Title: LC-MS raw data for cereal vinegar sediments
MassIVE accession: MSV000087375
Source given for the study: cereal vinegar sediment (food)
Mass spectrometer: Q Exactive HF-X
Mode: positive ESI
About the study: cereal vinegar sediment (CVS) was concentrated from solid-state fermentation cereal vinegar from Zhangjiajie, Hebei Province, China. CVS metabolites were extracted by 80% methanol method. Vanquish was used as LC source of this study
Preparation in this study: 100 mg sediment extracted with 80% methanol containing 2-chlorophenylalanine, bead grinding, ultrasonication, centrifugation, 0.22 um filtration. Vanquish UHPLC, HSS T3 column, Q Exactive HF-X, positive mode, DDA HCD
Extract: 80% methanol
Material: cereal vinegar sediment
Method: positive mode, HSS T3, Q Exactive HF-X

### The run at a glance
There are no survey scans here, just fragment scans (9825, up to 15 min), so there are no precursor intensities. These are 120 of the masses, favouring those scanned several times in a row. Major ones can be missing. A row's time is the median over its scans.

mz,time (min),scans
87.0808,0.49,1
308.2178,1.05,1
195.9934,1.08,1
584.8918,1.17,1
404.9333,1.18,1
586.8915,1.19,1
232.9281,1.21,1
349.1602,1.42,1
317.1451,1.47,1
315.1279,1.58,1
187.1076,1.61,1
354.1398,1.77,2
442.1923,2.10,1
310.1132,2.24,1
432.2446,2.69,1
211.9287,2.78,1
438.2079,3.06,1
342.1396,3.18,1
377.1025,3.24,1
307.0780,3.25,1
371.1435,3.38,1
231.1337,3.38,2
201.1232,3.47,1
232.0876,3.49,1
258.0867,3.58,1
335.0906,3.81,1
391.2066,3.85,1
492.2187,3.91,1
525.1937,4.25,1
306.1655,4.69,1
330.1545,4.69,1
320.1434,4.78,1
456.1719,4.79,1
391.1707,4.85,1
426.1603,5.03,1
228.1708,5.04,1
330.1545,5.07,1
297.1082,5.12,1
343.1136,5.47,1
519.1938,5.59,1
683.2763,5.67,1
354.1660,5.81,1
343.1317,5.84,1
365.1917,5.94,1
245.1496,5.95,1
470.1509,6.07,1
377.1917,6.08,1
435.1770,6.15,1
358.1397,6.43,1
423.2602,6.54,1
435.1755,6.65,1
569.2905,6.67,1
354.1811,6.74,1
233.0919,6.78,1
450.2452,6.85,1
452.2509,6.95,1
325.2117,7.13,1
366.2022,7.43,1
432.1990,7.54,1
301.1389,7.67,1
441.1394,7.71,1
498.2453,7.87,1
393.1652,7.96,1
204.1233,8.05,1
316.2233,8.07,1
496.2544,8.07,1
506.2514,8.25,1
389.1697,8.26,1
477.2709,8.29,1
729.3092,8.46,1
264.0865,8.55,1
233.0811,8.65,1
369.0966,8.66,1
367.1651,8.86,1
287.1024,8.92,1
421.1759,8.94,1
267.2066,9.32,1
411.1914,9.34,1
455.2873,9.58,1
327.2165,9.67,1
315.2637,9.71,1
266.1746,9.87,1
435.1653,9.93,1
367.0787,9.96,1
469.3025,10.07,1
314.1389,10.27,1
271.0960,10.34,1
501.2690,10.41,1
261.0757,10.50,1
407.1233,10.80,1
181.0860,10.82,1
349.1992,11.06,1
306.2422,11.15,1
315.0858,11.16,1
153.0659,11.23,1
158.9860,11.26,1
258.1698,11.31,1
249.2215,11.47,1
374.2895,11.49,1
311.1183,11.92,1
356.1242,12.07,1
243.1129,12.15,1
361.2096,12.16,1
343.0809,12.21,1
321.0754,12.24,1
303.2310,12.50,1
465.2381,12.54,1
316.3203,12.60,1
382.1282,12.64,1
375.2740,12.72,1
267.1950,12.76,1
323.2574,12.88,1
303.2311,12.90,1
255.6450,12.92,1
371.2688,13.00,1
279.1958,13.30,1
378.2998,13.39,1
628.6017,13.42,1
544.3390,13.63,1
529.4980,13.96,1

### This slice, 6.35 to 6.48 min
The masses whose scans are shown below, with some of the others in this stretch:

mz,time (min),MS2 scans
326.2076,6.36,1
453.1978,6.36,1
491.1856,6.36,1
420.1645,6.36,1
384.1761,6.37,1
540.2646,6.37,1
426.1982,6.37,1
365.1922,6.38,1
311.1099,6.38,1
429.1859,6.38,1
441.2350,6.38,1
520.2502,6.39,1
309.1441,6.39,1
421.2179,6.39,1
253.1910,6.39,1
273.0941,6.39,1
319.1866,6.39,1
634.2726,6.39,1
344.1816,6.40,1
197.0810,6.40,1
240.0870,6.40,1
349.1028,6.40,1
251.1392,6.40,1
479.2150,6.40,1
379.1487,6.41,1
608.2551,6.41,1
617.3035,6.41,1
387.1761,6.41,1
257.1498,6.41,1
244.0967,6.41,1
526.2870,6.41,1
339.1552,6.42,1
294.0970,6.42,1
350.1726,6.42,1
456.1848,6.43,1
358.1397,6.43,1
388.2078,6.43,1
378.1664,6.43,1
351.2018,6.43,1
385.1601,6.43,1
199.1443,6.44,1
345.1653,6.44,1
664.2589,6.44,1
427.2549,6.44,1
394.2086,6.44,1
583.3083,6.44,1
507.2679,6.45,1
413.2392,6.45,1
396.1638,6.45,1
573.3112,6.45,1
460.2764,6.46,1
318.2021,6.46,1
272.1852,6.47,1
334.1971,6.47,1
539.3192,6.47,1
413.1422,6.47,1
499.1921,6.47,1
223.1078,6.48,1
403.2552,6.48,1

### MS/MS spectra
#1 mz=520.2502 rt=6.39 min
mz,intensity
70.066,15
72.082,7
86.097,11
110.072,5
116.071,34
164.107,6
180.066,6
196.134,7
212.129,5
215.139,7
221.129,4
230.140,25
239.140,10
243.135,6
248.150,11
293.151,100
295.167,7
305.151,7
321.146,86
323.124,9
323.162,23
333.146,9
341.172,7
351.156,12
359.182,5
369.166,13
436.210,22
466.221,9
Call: Fragments with one fitting formula: 164.107 C10H14NO+, 116.071 C5H10NO2+, 110.072 C5H8N3+, 86.097 C5H12N+, 72.082 C4H10N+, 70.066 C4H8N+. No formula scored well. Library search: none.

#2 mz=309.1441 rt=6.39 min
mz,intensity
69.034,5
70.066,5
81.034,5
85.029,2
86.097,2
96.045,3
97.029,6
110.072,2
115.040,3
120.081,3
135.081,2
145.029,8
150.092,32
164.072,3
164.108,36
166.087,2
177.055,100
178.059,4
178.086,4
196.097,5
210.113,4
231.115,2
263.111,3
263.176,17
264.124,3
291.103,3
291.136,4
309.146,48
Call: The ion is C15H21N2O5+.
Fragment ions:
69.034 C4H5O+
70.066 C4H8N+
81.034 C5H5O+
97.029 C5H5O2+
145.029 C9H5O2+
150.092 C9H12NO+
164.108 C10H14NO+
177.055 C10H9O3+
196.097 C10H14NO3+
309.146 C15H21N2O5+ (precursor)

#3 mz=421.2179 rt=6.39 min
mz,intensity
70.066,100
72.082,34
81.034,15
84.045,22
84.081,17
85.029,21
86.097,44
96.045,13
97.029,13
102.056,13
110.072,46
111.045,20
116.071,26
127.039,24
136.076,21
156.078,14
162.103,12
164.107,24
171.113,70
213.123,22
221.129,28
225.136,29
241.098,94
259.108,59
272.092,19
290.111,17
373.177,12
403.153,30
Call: Fragments with one fitting formula: 171.113 C8H15N2O2+, 162.103 C9H12N3+, 156.078 C6H10N3O2+, 136.076 C8H10NO+, 127.039 C6H7O3+, 116.071 C5H10NO2+, 111.045 C6H7O2+, 110.072 C5H8N3+, 102.056 C4H8NO2+, 97.029 C5H5O2+, 96.045 C5H6NO+, 86.097 C5H12N+, 85.029 C4H5O2+, 84.081 C5H10N+, 84.045 C4H6NO+, 81.034 C5H5O+, 72.082 C4H10N+, 70.066 C4H8N+. Possible markers: 136.076 (tyrosine immonium), 110.072 (histidine immonium), 86.097 (leucine or isoleucine immonium). No formula scored well. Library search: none.

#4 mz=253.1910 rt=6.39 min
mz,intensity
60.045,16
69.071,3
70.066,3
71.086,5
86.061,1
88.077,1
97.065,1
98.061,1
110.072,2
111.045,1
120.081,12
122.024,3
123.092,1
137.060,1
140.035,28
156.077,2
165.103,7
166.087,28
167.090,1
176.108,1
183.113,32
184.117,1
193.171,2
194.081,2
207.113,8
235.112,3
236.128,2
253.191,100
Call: Tentative composition C14H25N2O2+.
Fragment ions:
60.045 C2H6NO+
69.071 C5H9+
70.066 C4H8N+
71.086 C5H11+
88.077 C4H10NO+
111.045 C6H7O2+
120.081 C8H10N+
122.024 C6H4NO2+
123.092 C7H11N2+
165.103 C9H13N2O+ (C5H12O lost)
166.087 C9H12NO2+ (C5H13N lost)
176.108 C11H14NO+
183.113 C9H15N2O2+ (C5H10 lost)
193.171 C12H21N2+ (C2H4O2 lost)
253.191 C14H25N2O2+ (precursor)

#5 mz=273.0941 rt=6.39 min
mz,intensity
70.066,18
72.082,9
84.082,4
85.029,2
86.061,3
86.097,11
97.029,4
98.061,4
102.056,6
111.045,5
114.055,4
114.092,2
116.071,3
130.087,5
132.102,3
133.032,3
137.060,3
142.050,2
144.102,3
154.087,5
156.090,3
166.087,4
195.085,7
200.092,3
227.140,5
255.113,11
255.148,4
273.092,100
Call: Fragments with one fitting formula: 111.045 C6H7O2+, 97.029 C5H5O2+, 85.029 C4H5O2+, 72.082 C4H10N+, 70.066 C4H8N+. Possible markers: 70.066 (proline immonium). No formula scored well. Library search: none.

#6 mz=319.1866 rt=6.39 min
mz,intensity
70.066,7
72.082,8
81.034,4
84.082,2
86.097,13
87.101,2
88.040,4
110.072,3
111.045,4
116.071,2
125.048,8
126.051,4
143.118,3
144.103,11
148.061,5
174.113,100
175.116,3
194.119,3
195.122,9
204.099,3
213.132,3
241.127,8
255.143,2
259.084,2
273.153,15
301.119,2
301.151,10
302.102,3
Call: Tentative composition C14H27N2O6+.
Fragment ions:
70.066 C4H8N+
72.082 C4H10N+
86.097 C5H12N+
88.040 C3H6NO2+
144.103 C7H14NO2+
148.061 C5H10NO4+
174.113 C8H16NO3+

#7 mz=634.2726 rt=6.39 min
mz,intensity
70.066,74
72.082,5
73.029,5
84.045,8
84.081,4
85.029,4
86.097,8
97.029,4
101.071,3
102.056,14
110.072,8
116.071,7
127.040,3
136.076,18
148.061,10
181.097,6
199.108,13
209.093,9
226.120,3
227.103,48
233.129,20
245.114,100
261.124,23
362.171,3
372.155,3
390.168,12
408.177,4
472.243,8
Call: Likely formula C29H39N5O11 ([M+H]+, ion C29H40N5O11+).
Fragment ions:
70.066 C4H8N+
72.082 C4H10N+
73.029 C3H5O2+
84.045 C4H6NO+
84.081 C5H10N+
86.097 C5H12N+
97.029 C5H5O2+
102.056 C4H8NO2+
110.072 C5H8N3+
116.071 C5H10NO2+
136.076 C8H10NO+
148.061 C5H10NO4+
199.108 C9H15N2O3+
209.093 C10H13N2O3+
227.103 C10H15N2O4+
233.129 C13H17N2O2+
245.114 C10H17N2O5+
390.168 C19H24N3O6+
472.243 C20H34N5O8+

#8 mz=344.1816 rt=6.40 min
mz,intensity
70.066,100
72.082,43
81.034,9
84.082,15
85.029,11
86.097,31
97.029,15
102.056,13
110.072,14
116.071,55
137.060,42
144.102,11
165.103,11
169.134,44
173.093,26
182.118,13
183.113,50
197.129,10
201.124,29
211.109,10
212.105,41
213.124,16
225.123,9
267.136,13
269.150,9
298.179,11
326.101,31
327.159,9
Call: Likely formula C15H25N3O6 ([M+H]+, ion C15H26N3O6+).
Fragment ions:
70.066 C4H8N+
72.082 C4H10N+
81.034 C5H5O+
84.082 C5H10N+
85.029 C4H5O2+
86.097 C5H12N+
97.029 C5H5O2+
102.056 C4H8NO2+
110.072 C5H8N3+
116.071 C5H10NO2+
137.060 C8H9O2+
144.102 C7H14NO2+
165.103 C9H13N2O+
169.134 C9H17N2O+
173.093 C7H13N2O3+
182.118 C10H16NO2+
183.113 C9H15N2O2+
197.129 C10H17N2O2+
201.124 C9H17N2O3+
211.109 C10H15N2O3+
212.105 C9H14N3O3+
213.124 C10H17N2O3+
267.136 C13H19N2O4+ (C2H7NO2 lost)
269.150 C13H21N2O4+ (C2H5NO2 lost)
298.179 C14H24N3O4+ (CH2O2 lost)

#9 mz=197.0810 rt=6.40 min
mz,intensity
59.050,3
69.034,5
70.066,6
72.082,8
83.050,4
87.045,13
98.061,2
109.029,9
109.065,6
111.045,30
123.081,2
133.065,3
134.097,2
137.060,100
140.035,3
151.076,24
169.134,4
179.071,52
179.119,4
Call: Likely formula C10H12O4 ([M+H]+, ion C10H13O4+).
Fragment ions:
69.034 C4H5O+
87.045 C4H7O2+
109.029 C6H5O2+ (C4H8O2 lost)
109.065 C7H9O+ (C3H4O3 lost)
111.045 C6H7O2+ (C4H6O2 lost)
137.060 C8H9O2+ (C2H4O2 lost)
151.076 C9H11O2+ (CH2O2 lost)
179.071 C10H11O3+ (H2O lost)

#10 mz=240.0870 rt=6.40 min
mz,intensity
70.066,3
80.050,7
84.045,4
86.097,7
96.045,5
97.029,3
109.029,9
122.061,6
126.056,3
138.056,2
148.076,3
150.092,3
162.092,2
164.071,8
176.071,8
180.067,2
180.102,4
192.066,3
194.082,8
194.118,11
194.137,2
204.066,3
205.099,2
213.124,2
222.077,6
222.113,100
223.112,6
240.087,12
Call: Tentative composition C11H14NO5+. Much of the strong signal is not assigned to this ion.

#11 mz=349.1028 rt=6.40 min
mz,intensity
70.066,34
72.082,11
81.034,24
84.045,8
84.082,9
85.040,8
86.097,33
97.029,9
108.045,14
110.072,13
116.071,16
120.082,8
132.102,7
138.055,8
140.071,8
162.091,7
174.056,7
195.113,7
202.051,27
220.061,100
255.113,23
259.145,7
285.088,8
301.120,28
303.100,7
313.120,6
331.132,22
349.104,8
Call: Tentative composition C16H17N2O7+.
Fragment ions:
70.066 C4H8N+
72.082 C4H10N+
81.034 C5H5O+
84.045 C4H6NO+
84.082 C5H10N+
85.040 C3H5N2O+
97.029 C5H5O2+
108.045 C6H6NO+
116.071 C5H10NO2+
120.082 C8H10N+
138.055 C7H8NO2+
140.071 C7H10NO2+
174.056 C10H8NO2+
202.051 C11H8NO3+
220.061 C11H10NO4+
285.088 C15H13N2O4+ (CH2O2 + H2O lost)
349.104 C16H17N2O7+ (precursor)

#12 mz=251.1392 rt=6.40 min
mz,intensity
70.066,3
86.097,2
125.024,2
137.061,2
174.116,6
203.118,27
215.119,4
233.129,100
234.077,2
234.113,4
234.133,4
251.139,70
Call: The ion is C13H19N2O3+.
Fragment ions:
203.118 C12H15N2O+ (CH4O2 lost)
233.129 C13H17N2O2+ (H2O lost)
251.139 C13H19N2O3+ (precursor)

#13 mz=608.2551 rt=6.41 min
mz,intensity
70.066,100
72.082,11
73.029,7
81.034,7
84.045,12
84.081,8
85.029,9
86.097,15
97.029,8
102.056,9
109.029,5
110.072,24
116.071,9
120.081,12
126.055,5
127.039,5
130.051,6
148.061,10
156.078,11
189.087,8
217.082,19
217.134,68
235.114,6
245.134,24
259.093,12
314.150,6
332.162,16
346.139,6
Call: Likely formula C27H37N5O11 ([M+H]+, ion C27H38N5O11+). Likely class: Polypeptides.
Fragment ions:
70.066 C4H8N+
72.082 C4H10N+
73.029 C3H5O2+
81.034 C5H5O+
84.045 C4H6NO+
84.081 C5H10N+
85.029 C4H5O2+
86.097 C5H12N+
97.029 C5H5O2+
102.056 C4H8NO2+
109.029 C6H5O2+
110.072 C5H8N3+
116.071 C5H10NO2+
120.081 C8H10N+
126.055 C6H8NO2+
127.039 C6H7O3+
130.051 C5H8NO3+
148.061 C5H10NO4+
156.078 C6H10N3O2+
189.087 C7H13N2O4+
217.082 C6H11N5O4+•
217.134 C13H17N2O+
245.134 C19H17+
259.093 C10H15N2O6+
314.150 C17H20N3O3+
332.162 C17H22N3O4+

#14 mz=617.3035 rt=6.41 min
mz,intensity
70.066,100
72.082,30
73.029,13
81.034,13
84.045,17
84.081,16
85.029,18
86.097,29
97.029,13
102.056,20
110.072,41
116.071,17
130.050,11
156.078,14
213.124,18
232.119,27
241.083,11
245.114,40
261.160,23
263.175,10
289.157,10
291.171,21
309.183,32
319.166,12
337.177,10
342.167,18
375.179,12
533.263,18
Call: Fragments with one fitting formula: 156.078 C6H10N3O2+, 130.050 C5H8NO3+, 116.071 C5H10NO2+, 110.072 C5H8N3+, 102.056 C4H8NO2+, 97.029 C5H5O2+, 86.097 C5H12N+, 85.029 C4H5O2+, 84.081 C5H10N+, 84.045 C4H6NO+, 81.034 C5H5O+, 73.029 C3H5O2+, 72.082 C4H10N+, 70.066 C4H8N+. Possible markers: 110.072 (histidine immonium), 86.097 (leucine or isoleucine immonium), 84.081 (lysine or pipecolate immonium). No formula scored well. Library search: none.

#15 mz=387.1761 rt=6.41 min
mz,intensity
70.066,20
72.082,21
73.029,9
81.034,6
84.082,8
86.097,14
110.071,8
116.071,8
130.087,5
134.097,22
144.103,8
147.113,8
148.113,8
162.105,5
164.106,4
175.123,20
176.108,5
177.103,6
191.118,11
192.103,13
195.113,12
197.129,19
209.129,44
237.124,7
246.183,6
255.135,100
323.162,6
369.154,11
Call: Likely formula C17H26N2O8 ([M+H]+, ion C17H27N2O8+).
Fragment ions:
70.066 C4H8N+
72.082 C4H10N+
73.029 C3H5O2+
81.034 C5H5O+
84.082 C5H10N+
86.097 C5H12N+
116.071 C5H10NO2+
130.087 C6H12NO2+
134.097 C9H12N+
144.103 C7H14NO2+
147.113 C6H15N2O2+
148.113 C10H14N+
175.123 C11H15N2+
176.108 C11H14NO+
177.103 C10H13N2O+
191.118 C11H15N2O+
192.103 C11H14NO2+
195.113 C10H15N2O2+
197.129 C10H17N2O2+
209.129 C11H17N2O2+
237.124 C12H17N2O3+
255.135 C12H19N2O4+
323.162 C16H23N2O5+ (CH2O2 + H2O lost)

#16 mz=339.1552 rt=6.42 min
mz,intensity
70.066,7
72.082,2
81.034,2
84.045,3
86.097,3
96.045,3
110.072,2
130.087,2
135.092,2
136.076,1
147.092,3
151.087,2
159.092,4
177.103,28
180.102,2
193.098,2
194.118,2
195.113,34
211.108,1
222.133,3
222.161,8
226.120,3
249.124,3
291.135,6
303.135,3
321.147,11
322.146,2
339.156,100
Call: The ion is C16H23N2O6+.
Fragment ions:
70.066 C4H8N+
72.082 C4H10N+
81.034 C5H5O+
84.045 C4H6NO+
86.097 C5H12N+
96.045 C5H6NO+
130.087 C6H12NO2+
135.092 C8H11N2+
136.076 C8H10NO+
147.092 C9H11N2+
151.087 C8H11N2O+
159.092 C10H11N2+
177.103 C10H13N2O+
180.102 C10H14NO2+
193.098 C10H13N2O2+
194.118 C11H16NO2+
195.113 C10H15N2O2+
211.108 C10H15N2O3+
249.124 C13H17N2O3+ (C3H6O3 lost)
291.135 C15H19N2O4+ (CH4O2 lost)
303.135 C16H19N2O4+ (2 H2O lost)
321.147 C16H21N2O5+ (H2O lost)
339.156 C16H23N2O6+ (precursor)

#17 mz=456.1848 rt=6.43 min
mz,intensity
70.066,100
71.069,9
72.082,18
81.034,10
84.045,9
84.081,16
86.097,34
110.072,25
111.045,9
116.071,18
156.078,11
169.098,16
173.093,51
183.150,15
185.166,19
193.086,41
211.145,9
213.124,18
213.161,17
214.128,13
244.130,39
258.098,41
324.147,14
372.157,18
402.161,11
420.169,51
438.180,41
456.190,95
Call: Fragments with one fitting formula: 173.093 C7H13N2O3+, 169.098 C8H13N2O2+, 156.078 C6H10N3O2+, 116.071 C5H10NO2+, 111.045 C6H7O2+, 110.072 C5H8N3+, 86.097 C5H12N+, 84.081 C5H10N+, 84.045 C4H6NO+, 81.034 C5H5O+, 72.082 C4H10N+, 70.066 C4H8N+. Possible markers: 110.072 (histidine immonium), 86.097 (leucine or isoleucine immonium), 84.081 (lysine or pipecolate immonium). No formula scored well. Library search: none.

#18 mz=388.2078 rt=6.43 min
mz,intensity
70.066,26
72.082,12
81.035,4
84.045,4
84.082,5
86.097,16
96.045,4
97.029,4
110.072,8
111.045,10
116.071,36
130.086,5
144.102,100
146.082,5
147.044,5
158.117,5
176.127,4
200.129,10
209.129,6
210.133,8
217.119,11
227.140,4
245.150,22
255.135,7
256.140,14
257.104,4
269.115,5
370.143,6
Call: Likely formula C17H29N3O7 ([M+H]+, ion C17H30N3O7+).
Fragment ions:
70.066 C4H8N+
72.082 C4H10N+
81.035 C5H5O+
84.045 C4H6NO+
84.082 C5H10N+
86.097 C5H12N+
96.045 C5H6NO+
110.072 C5H8N3+
111.045 C6H7O2+
116.071 C5H10NO2+
130.086 C6H12NO2+
144.102 C7H14NO2+
146.082 C6H12NO3+
147.044 C9H7O2+
158.117 C8H16NO2+
200.129 C10H18NO3+
209.129 C11H17N2O2+
217.119 C9H17N2O4+
245.150 C11H21N2O4+
255.135 C12H19N2O4+
256.140 C9H22NO7+
269.115 C12H17N2O5+

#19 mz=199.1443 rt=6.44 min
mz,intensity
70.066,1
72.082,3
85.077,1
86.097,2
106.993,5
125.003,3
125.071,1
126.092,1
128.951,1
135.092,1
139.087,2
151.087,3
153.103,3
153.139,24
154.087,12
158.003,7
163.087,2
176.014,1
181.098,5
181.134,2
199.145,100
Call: The ion is C10H19N2O2+.
Fragment ions:
70.066 C4H8N+
72.082 C4H10N+
86.097 C5H12N+
125.071 C6H9N2O+ (C4H10O lost)
139.087 C7H11N2O+ (C3H8O lost)
151.087 C8H11N2O+
153.103 C8H13N2O+ (C2H6O lost)
153.139 C9H17N2+ (CH2O2 lost)
154.087 C8H12NO2+ (C2H7N lost)
181.134 C10H17N2O+ (H2O lost)
199.145 C10H19N2O2+ (precursor)

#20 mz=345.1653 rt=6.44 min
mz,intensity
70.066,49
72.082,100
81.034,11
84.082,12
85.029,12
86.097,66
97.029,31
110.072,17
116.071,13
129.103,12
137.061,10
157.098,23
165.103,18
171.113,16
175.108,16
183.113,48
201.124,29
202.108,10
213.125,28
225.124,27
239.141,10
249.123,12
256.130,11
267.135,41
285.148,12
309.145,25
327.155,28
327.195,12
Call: Tentative composition C15H25N2O7+. A better scan would help confirm this.
Fragment ions:
70.066 C4H8N+
72.082 C4H10N+
81.034 C5H5O+
84.082 C5H10N+
85.029 C4H5O2+
86.097 C5H12N+
97.029 C5H5O2+
116.071 C5H10NO2+
129.103 C6H13N2O+
137.061 C8H9O2+
157.098 C7H13N2O2+
165.103 C9H13N2O+
171.113 C8H15N2O2+
175.108 C7H15N2O3+
183.113 C9H15N2O2+
201.124 C9H17N2O3+
202.108 C9H16NO4+
213.125 C10H17N2O3+
225.124 C11H17N2O3+
239.141 C12H19N2O3+
267.135 C13H19N2O4+ (C2H6O3 lost)
309.145 C15H21N2O5+ (2 H2O lost)

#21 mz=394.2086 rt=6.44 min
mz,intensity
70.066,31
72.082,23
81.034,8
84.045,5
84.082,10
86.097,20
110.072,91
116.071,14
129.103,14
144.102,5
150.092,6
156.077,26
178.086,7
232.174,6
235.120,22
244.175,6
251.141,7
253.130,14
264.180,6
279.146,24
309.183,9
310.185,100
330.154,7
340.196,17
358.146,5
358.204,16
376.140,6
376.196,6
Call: Likely formula C18H27N5O5 ([M+H]+, ion C18H28N5O5+).
Fragment ions:
70.066 C4H8N+
72.082 C4H10N+
81.034 C5H5O+
84.045 C4H6NO+
84.082 C5H10N+
86.097 C5H12N+
110.072 C5H8N3+
116.071 C5H10NO2+
129.103 C6H13N2O+
144.102 C7H14NO2+
150.092 C9H12NO+
156.077 C6H10N3O2+
178.086 C10H12NO2+
235.120 C11H15N4O2+
251.141 C13H19N2O3+
253.130 C11H17N4O3+
279.146 C13H19N4O3+
309.183 C16H25N2O4+ (C2H3N3O lost)

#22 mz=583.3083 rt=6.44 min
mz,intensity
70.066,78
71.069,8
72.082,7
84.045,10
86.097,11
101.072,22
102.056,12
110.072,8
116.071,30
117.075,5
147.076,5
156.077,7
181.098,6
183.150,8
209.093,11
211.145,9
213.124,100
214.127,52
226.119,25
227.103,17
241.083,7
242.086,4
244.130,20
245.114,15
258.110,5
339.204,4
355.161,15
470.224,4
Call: Likely formula C26H42N6O9 ([M+H]+, ion C26H43N6O9+).
Fragment ions:
70.066 C4H8N+
72.082 C4H10N+
84.045 C4H6NO+
86.097 C5H12N+
101.072 C4H9N2O+
102.056 C4H8NO2+
110.072 C5H8N3+
116.071 C5H10NO2+
147.076 C5H11N2O3+
156.077 C6H10N3O2+
181.098 C9H13N2O2+
183.150 C10H19N2O+
209.093 C10H13N2O3+
211.145 C11H19N2O2+
213.124 C10H17N2O3+
226.119 C10H16N3O3+
227.103 C10H15N2O4+
241.083 C10H13N2O5+
244.130 C10H18N3O4+
245.114 C10H17N2O5+
258.110 C10H16N3O5+
355.161 C15H23N4O6+

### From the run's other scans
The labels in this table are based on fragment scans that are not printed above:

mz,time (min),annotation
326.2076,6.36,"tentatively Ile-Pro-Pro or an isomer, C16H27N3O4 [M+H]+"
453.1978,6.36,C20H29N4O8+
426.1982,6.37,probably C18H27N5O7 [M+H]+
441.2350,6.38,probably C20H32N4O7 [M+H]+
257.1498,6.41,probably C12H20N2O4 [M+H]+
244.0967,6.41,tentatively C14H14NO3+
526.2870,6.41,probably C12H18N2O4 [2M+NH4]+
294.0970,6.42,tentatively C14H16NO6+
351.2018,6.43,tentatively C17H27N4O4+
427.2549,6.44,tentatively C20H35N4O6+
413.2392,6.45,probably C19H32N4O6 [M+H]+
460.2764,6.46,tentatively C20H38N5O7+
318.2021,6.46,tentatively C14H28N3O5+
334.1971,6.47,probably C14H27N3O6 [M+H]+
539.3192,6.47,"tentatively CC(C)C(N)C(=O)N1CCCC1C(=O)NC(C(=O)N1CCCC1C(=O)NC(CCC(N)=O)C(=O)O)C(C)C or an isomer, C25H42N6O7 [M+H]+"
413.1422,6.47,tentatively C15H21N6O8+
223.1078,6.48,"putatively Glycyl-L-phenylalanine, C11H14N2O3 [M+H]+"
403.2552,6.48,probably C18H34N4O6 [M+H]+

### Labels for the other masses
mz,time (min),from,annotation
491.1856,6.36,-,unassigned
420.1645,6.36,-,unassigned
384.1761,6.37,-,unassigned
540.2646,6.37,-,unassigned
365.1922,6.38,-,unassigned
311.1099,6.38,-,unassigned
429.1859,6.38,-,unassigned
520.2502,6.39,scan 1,unassigned
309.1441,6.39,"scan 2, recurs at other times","C15H21N2O5+ (perhaps background, or a peak's tail)"
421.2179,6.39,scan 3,unassigned
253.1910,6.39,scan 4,tentatively C14H25N2O2+
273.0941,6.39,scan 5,unassigned
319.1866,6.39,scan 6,tentatively C14H27N2O6+
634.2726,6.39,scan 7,probably C29H39N5O11 [M+H]+
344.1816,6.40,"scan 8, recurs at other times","probably C15H25N3O6 [M+H]+ (perhaps background, or a peak's tail)"
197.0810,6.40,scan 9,probably C10H12O4 [M+H]+
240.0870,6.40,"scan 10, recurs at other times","tentatively C11H14NO5+ (the spectrum may be mixed) (perhaps background, or a peak's tail)"
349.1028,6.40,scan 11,tentatively C16H17N2O7+
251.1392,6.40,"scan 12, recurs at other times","C13H19N2O3+ (perhaps background, or a peak's tail)"
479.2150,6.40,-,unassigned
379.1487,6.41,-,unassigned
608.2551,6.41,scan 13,probably C27H37N5O11 [M+H]+
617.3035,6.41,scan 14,unassigned
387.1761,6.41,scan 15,probably C17H26N2O8 [M+H]+
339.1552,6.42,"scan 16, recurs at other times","C16H23N2O6+ (perhaps background, or a peak's tail)"
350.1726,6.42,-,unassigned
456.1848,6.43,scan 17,unassigned
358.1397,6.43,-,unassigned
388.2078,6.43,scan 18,probably C17H29N3O7 [M+H]+
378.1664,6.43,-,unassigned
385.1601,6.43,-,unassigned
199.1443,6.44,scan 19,C10H19N2O2+
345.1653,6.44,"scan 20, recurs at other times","tentatively C15H25N2O7+ (perhaps background, or a peak's tail)"
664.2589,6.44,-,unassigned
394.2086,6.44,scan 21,probably C18H27N5O5 [M+H]+
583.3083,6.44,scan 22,probably C26H42N6O9 [M+H]+
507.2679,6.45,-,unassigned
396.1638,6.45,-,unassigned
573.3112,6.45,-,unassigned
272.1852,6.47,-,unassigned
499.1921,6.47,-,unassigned